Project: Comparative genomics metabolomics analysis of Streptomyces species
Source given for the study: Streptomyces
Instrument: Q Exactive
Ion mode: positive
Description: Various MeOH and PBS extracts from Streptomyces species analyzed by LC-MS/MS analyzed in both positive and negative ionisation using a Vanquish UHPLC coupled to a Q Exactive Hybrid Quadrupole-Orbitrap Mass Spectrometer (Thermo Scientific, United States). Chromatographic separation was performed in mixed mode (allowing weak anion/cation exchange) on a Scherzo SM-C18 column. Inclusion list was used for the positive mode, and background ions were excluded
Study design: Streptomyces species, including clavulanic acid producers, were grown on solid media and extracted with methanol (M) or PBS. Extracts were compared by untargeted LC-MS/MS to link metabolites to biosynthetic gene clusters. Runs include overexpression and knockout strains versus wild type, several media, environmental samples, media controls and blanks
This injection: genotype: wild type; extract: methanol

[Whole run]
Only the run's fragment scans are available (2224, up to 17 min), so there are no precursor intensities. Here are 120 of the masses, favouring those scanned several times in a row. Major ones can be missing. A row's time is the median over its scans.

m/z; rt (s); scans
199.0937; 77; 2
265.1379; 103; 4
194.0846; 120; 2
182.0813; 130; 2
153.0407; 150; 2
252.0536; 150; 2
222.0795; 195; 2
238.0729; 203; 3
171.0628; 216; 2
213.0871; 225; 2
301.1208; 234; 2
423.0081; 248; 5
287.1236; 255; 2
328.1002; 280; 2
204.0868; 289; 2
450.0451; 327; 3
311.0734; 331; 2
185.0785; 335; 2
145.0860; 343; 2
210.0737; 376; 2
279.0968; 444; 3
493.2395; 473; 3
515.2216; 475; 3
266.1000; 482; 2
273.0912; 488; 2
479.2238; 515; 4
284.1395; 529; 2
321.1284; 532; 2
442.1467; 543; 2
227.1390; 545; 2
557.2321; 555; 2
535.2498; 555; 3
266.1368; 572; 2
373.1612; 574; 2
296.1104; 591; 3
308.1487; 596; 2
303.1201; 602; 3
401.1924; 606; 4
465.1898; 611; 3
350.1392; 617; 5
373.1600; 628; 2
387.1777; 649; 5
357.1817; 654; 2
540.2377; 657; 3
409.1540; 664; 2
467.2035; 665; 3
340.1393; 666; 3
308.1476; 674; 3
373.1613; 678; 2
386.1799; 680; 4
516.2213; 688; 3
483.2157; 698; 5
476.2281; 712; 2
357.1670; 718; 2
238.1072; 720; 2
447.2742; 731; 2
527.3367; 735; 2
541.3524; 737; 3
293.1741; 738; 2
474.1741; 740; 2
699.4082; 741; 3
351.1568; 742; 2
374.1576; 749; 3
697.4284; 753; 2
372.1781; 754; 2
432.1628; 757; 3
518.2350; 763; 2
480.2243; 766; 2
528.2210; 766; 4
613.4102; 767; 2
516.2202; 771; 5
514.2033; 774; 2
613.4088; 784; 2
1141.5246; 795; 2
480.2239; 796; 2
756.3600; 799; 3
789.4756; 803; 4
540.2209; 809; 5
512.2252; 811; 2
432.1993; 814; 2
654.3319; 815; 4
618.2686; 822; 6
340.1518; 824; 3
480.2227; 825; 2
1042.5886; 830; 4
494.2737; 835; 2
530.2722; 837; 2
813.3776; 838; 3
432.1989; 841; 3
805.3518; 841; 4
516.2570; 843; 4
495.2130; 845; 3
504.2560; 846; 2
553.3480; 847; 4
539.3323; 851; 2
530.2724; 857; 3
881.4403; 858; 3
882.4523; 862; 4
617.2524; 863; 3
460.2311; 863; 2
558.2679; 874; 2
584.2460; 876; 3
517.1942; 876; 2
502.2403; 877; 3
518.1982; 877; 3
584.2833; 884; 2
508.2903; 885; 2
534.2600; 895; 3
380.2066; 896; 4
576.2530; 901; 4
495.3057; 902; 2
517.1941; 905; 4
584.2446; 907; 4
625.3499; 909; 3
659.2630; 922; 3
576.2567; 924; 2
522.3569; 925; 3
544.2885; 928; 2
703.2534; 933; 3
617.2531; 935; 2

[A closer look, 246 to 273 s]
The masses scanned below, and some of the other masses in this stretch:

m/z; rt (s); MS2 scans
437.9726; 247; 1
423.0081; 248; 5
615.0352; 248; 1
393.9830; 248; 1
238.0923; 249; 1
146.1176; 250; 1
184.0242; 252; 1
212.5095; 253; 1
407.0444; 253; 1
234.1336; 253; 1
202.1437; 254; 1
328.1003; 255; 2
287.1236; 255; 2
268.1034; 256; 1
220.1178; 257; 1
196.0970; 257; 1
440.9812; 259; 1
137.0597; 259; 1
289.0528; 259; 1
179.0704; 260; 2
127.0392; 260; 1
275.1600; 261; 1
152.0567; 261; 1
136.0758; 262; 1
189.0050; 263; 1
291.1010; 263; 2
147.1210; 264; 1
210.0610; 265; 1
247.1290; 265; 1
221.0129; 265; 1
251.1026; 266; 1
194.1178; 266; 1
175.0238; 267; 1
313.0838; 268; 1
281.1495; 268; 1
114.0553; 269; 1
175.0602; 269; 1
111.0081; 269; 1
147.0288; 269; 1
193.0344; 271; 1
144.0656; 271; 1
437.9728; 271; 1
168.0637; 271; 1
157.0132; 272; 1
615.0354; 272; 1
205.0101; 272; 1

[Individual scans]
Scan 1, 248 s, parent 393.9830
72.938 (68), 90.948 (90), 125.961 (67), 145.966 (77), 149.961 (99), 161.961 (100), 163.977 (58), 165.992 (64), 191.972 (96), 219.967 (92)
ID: Reads as inorganic or metal-containing ion. Estimated probability 0.80.

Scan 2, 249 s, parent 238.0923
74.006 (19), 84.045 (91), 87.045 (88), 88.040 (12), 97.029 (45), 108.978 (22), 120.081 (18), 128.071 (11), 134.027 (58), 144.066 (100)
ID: Tentative composition C8H16NO7+. Estimated probability 0.65.
Peaks:
- 84.045: C4H6NO+
- 87.045: C4H7O2+
- 88.040: C3H6NO2+
- 97.029: C5H5O2+
- 128.071: C6H10NO2+
- 144.066: C6H10NO3+

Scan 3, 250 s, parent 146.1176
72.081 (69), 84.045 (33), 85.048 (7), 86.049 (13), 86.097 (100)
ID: The ion is C7H16NO2+. Estimated probability 1.00.
Peaks:
- 72.081: C4H10N+
- 84.045: C4H6NO+
- 86.097: C5H12N+

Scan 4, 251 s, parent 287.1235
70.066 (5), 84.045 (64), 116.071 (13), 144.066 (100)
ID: The ion is C12H19N2O6+. Estimated probability 0.97. Class: Carboxylic acids and derivatives.
Peaks:
- 70.066: C4H8N+
- 84.045: C4H6NO+
- 116.071: C5H10NO2+
- 144.066: C6H10NO3+

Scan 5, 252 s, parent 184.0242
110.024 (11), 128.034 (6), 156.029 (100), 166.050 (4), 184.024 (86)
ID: The ion is C7H6NO5+. Estimated probability 1.00.
Peaks:
- 110.024: C5H4NO2+
- 128.034: C5H6NO3+
- 156.029: C6H6NO4+
- 184.024: C7H6NO5+ precursor

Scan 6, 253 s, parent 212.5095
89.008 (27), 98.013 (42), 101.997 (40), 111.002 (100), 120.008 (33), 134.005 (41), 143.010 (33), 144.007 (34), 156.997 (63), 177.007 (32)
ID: No formula scored well. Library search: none.

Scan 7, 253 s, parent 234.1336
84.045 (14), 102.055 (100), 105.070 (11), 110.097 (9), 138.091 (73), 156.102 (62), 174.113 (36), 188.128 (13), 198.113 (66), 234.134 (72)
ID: Ion C10H20NO5+, likely [M+H]+ of C10H19NO5; structure open. Estimated probability 0.97. Class: Carboxylic acids and derivatives.
Peaks:
- 84.045: C4H6NO+
- 102.055: C4H8NO2+
- 105.070: C8H9+
- 110.097: C7H12N+
- 138.091: C8H12NO+
- 156.102: C8H14NO2+
- 174.113: C8H16NO3+
- 188.128: C9H18NO3+
- 198.113: C10H16NO3+
- 234.134: C10H20NO5+ precursor

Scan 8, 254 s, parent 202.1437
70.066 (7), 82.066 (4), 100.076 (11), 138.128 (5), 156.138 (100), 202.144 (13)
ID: Ion C10H20NO3+, likely [M+H]+ of C10H19NO3; structure open. Estimated probability 0.98. Class: Carboxylic acids and derivatives.
Peaks:
- 70.066: C4H8N+
- 82.066: C5H8N+
- 100.076: C5H10NO+
- 138.128: C9H16N+
- 156.138: C9H18NO+
- 202.144: C10H20NO3+ precursor
Chance of each structure for C10H19NO3 [M+H]+:
- CC(=O)C(C)NC(CC(C)C)C(=O)O (in silico) (8%)
- CCC(C)C(NC(C)C(C)=O)C(=O)O (in silico) (7%)
- other (85%)

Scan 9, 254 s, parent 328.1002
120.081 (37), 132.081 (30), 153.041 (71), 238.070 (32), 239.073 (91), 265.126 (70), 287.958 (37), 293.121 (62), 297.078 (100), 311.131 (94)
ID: Fragments with one fitting formula: 132.081 C9H10N+, 120.081 C8H10N+. Possible markers: 120.081 (phenylalanine immonium). No formula scored well. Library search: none.

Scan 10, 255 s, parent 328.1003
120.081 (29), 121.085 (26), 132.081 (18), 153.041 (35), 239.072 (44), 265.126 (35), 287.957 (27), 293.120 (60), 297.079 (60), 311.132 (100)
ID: Fragments with one fitting formula: 132.081 C9H10N+, 120.081 C8H10N+. Possible markers: 120.081 (phenylalanine immonium). No formula scored well. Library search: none.

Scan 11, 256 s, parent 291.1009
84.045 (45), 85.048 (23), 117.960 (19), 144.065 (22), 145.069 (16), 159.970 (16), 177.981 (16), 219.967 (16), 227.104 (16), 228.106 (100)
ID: The ion is C11H19N2O5S+. A better scan would help confirm this.

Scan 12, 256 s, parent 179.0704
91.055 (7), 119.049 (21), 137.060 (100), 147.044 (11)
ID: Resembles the [M+H]+ spectrum of 4-Hydroxycoumarin (O=c1cc(O)c2ccccc2o1, m/z 163.0390); the precursor differs by +CH4. Ion C10H11O3+, neutral C10H10O3. Treat the relationship as a lead only.
Peaks:
- 91.055: C7H7+
- 119.049: C8H7O+
- 137.060: C8H9O2+

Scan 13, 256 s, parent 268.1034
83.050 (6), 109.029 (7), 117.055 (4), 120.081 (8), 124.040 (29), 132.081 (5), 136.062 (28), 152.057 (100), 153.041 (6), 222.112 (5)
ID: Ion C10H14N5O4+, likely [M+H]+ of C10H13N5O4; structure open. Estimated probability 0.91.
Peaks:
- 83.050: C5H7O+
- 109.029: C6H5O2+
- 117.055: C5H9O3+
- 120.081: C8H10N+
- 124.040: C6H6NO2+
- 136.062: C5H6N5+
- 152.057: C5H6N5O+
- 153.041: C5H5N4O2+

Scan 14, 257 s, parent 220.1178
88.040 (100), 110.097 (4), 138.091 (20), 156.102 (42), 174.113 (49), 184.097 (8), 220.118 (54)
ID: Ion C9H18NO5+, likely [M+H]+ of C9H17NO5; structure open. Estimated probability 1.00.
Peaks:
- 88.040: C3H6NO2+
- 110.097: C7H12N+
- 138.091: C8H12NO+
- 156.102: C8H14NO2+
- 174.113: C8H16NO3+
- 184.097: C9H14NO3+
- 220.118: C9H18NO5+ precursor

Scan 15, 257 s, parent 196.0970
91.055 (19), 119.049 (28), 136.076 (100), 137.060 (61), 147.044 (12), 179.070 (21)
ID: [M+H]+ of Tyrosine methyl ester (C10H13NO3); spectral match. COC(=O)C(N)Cc1ccc(O)cc1.
Peaks:
- 91.055: C7H7+ benzyl/tropylium
- 119.049: C8H7O+
- 136.076: C8H10NO+ tyrosine immonium
- 137.060: C8H9O2+
- 147.044: C9H7O2+
- 179.070: C10H11O3+

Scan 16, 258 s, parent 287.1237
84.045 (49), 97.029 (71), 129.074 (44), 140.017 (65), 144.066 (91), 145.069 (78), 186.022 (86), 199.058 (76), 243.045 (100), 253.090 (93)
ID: The ion is C12H19N2O6+. A better scan would help confirm this. Some main peaks are unassigned, so the spectrum may be mixed.

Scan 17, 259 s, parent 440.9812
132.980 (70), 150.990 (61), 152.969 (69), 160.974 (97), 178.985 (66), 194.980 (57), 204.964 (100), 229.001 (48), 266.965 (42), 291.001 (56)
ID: Reads as inorganic or metal-containing ion. Estimated probability 0.80.

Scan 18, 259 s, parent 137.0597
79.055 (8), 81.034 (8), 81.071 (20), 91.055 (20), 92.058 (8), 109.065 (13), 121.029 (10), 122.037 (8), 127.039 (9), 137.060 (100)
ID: The ion is C8H9O2+. Estimated probability 1.00.
Peaks:
- 79.055: C6H7+
- 81.034: C5H5O+
- 81.071: C6H9+
- 91.055: C7H7+
- 109.065: C7H9O+
- 121.029: C7H5O2+
- 122.037: C7H6O2+•
- 137.060: C8H9O2+ precursor

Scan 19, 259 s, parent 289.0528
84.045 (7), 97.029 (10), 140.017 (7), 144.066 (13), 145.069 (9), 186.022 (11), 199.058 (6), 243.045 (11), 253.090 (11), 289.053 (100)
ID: Fragments with one fitting formula: 97.029 C5H5O2+, 84.045 C4H6NO+. Possible markers: 84.045 (glutamate or glutamine fragment). No formula scored well. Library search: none.

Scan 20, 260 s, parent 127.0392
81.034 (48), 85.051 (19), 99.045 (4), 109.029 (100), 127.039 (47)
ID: The ion is C6H7O3+. May be an in-source fragment. Estimated probability 1.00.
Peaks:
- 81.034: C5H5O+
- 99.045: C5H7O2+
- 109.029: C6H5O2+
- 127.039: C6H7O3+ precursor

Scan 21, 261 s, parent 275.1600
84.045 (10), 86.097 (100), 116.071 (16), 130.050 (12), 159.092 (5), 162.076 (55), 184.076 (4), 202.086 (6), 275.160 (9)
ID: Ion C12H23N2O5+, likely [M+H]+ of C12H22N2O5; structure open. Estimated probability 0.99.
Peaks:
- 84.045: C4H6NO+
- 86.097: C5H12N+
- 116.071: C5H10NO2+
- 130.050: C5H8NO3+
- 159.092: C10H11N2+
- 162.076: C6H12NO4+
- 275.160: C12H23N2O5+ precursor

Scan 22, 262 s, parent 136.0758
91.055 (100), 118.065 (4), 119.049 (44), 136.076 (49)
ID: The ion is C8H10NO+. Estimated probability 1.00.
Peaks:
- 91.055: C7H7+
- 118.065: C8H8N+
- 119.049: C8H7O+
- 136.076: C8H10NO+ precursor

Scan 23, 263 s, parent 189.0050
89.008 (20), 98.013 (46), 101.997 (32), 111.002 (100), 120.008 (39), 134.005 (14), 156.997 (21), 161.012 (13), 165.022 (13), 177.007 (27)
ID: No formula scored well. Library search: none.

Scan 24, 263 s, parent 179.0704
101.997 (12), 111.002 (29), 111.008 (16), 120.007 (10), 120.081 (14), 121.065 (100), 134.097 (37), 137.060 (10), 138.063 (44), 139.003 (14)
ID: Elutes with scan 15, and the two masses fit one molecule, C10H13NO3, as [M+H]+ there and [M+H-NH3]+ here. Going by this scan only: Neutral losses: C5H8 to 111.008. Fragments with one fitting formula: 121.065 C8H9O+, 111.008 C5H3O3+. No formula scored well. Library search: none.

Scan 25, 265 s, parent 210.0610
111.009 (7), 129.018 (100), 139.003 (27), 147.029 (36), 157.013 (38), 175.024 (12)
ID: [M+NH4]+ of Citric acid (C6H8O7); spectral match. O=C(O)CC(O)(CC(=O)O)C(=O)O.
Peaks:
- 111.009: C5H3O3+
- 129.018: C5H5O4+
- 147.029: C5H7O5+
- 157.013: C6H5O5+
- 175.024: C6H7O6+

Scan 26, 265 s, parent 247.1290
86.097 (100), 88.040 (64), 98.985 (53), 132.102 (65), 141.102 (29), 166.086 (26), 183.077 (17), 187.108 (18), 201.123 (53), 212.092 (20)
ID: C10H18N2O5, [M+H]+: aspartylleucine or an isomer (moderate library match). CC(C)CC(NC(=O)C(N)CC(=O)O)C(=O)O.
Peaks:
- 86.097: C5H12N+
- 88.040: C3H6NO2+
- 132.102: C6H14NO2+
- 141.102: C7H13N2O+
- 166.086: C9H12NO2+
- 187.108: C8H15N2O3+
- 201.123: C9H17N2O3+
- 212.092: C10H14NO4+

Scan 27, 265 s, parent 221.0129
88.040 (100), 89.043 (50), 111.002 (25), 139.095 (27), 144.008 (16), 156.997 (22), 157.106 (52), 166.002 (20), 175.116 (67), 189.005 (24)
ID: Neutral losses: CH2O2 + H2O to 156.997. No formula scored well. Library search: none.

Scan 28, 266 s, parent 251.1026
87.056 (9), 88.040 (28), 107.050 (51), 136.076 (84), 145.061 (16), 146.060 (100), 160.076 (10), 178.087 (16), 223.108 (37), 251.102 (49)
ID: Ion C12H15N2O4+, likely [M+H]+ of C12H14N2O4; structure open. Estimated probability 0.83. Class: Carboxylic acids and derivatives.
Peaks:
- 87.056: C3H7N2O+
- 88.040: C3H6NO2+
- 107.050: C7H7O+
- 136.076: C8H10NO+
- 145.061: C5H9N2O3+
- 146.060: C9H8NO+
- 160.076: C10H10NO+
- 178.087: C10H12NO2+
- 223.108: C11H15N2O3+
- 251.102: C12H15N2O4+ precursor
Chance of each structure:
- Cyclo-(D-seryl-tyrosyl), O=C1NC(Cc2ccc(O)cc2)C(=O)NC1CO as [M+H]+ (46%)
- Ser-Tyr, NC(CO)C(=O)NC(Cc1ccc(O)cc1)C(=O)O as [M+H-H2O]+ (5%)
- other (49%)

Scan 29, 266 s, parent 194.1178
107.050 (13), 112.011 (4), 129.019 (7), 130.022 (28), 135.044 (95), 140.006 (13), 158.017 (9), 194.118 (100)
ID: The ion is C11H16NO2+. Estimated probability 0.98.
Peaks:
- 107.050: C7H7O+
- 135.044: C8H7O2+
- 194.118: C11H16NO2+ precursor

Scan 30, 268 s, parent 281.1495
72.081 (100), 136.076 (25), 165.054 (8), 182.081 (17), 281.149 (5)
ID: C14H20N2O4, seen as [M+H]+. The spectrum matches Val-Tyr, CC(C)C(N)C(=O)NC(Cc1ccc(O)cc1)C(=O)O (MSI level 2).
Peaks:
- 72.081: C4H10N+ valine immonium
- 136.076: C8H10NO+ tyrosine immonium
- 165.054: C9H9O3+ (piece *C(Cc1ccc(O)cc1)C(=O)O)
- 182.081: C9H12NO3+ (piece *NC(Cc1ccc(O)cc1)C(=O)O)
- 281.149: C14H21N2O4+ precursor

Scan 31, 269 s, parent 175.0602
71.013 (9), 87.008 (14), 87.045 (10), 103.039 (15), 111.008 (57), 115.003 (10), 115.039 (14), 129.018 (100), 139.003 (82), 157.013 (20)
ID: The ion is C7H11O5+. Estimated probability 0.95.
Peaks:
- 71.013: C3H3O2+
- 87.008: C3H3O3+
- 87.045: C4H7O2+
- 103.039: C4H7O3+
- 111.008: C5H3O3+
- 115.003: C4H3O4+
- 115.039: C5H7O3+
- 129.018: C5H5O4+

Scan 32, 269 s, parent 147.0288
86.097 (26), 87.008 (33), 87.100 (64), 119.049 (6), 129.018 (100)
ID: Neutral losses: H2O to 129.018, C2H4O2 to 87.008. Fragments with one fitting formula: 129.018 C5H5O4+, 87.008 C3H3O3+. No formula scored well. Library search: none.

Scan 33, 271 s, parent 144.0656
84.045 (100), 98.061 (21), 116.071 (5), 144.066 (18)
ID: The ion is C6H10NO3+. Estimated probability 0.99.
Peaks:
- 84.045: C4H6NO+
- 98.061: C5H8NO+
- 116.071: C5H10NO2+
- 144.066: C6H10NO3+ precursor
Chance of each structure:
- Methyl L-pyroglutamate, COC(=O)C1CCC(O)=N1 as [M+H]+ (10%)
- Glutamic acid gamma methyl ester, COC(=O)CCC(N)C(=O)O as [M+H-H2O]+ (6%)
- other (84%)

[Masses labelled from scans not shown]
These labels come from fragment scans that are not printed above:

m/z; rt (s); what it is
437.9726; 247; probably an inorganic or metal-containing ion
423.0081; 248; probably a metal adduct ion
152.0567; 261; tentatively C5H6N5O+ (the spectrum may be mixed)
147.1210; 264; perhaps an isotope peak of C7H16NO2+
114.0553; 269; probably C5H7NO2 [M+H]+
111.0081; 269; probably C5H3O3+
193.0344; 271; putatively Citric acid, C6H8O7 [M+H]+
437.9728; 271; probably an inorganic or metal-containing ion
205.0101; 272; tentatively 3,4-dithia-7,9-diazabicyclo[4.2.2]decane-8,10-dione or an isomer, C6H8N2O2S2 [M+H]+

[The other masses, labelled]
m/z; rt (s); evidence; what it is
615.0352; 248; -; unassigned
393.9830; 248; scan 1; probably an inorganic or metal-containing ion
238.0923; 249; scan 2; tentatively C8H16NO7+
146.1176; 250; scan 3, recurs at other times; C7H16NO2+ (perhaps background, or a peak's tail)
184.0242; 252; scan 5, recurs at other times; C7H6NO5+ (perhaps background, or a peak's tail)
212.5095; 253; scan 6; unassigned
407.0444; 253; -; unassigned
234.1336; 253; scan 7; probably C10H19NO5 [M+H]+
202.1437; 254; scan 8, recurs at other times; probably C10H19NO3 [M+H]+ (perhaps background, or a peak's tail)
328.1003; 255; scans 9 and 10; unassigned
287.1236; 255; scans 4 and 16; C12H19N2O6+
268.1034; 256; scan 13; probably C10H13N5O4 [M+H]+
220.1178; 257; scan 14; probably C9H17NO5 [M+H]+
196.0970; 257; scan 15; putatively Tyrosine methyl ester, C10H13NO3 [M+H]+
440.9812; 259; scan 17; probably an inorganic or metal-containing ion
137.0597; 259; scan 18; C8H9O2+
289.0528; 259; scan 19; unassigned
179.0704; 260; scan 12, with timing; probably [M+H-NH3]+ of the molecule that gives 196.0970 (putatively Tyrosine methyl ester)
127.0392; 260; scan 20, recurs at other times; C6H7O3+ (perhaps background, or a peak's tail)
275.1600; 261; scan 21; probably C12H22N2O5 [M+H]+
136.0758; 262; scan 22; C8H10NO+
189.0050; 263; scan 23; unassigned
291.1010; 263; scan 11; probably C11H19N2O5S+
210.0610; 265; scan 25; putatively Citric acid, C6H8O7 [M+NH4]+
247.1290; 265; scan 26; tentatively aspartylleucine or an isomer, C10H18N2O5 [M+H]+
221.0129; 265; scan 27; unassigned
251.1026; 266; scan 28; probably C12H14N2O4 [M+H]+
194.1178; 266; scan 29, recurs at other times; C11H16NO2+ (perhaps background, or a peak's tail)
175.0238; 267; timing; probably [M+H-H2O]+ of the molecule that gives 210.0610 (putatively Citric acid)
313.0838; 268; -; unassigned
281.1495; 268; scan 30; putatively Val-Tyr, C14H20N2O4 [M+H]+
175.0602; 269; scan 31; C7H11O5+
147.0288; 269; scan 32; unassigned
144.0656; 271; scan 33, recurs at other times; C6H10NO3+ (perhaps background, or a peak's tail)
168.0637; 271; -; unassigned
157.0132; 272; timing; probably [M+H-2H2O]+ of the molecule that gives 193.0344 (putatively Citric acid)
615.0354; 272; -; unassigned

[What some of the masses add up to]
- At 257 s, 2 masses probably come from one molecule, putatively Tyrosine methyl ester (C10H13NO3): 196.0970 [M+H]+ and 179.0704 [M+H-NH3]+.
- At 265 s, 2 masses probably come from one molecule, putatively Citric acid (C6H8O7): 210.0610 [M+NH4]+ and 175.0238 [M+H-H2O]+.
- At 271 s, 2 masses probably come from one molecule, putatively Citric acid (C6H8O7): 193.0344 [M+H]+ and 157.0132 [M+H-2H2O]+.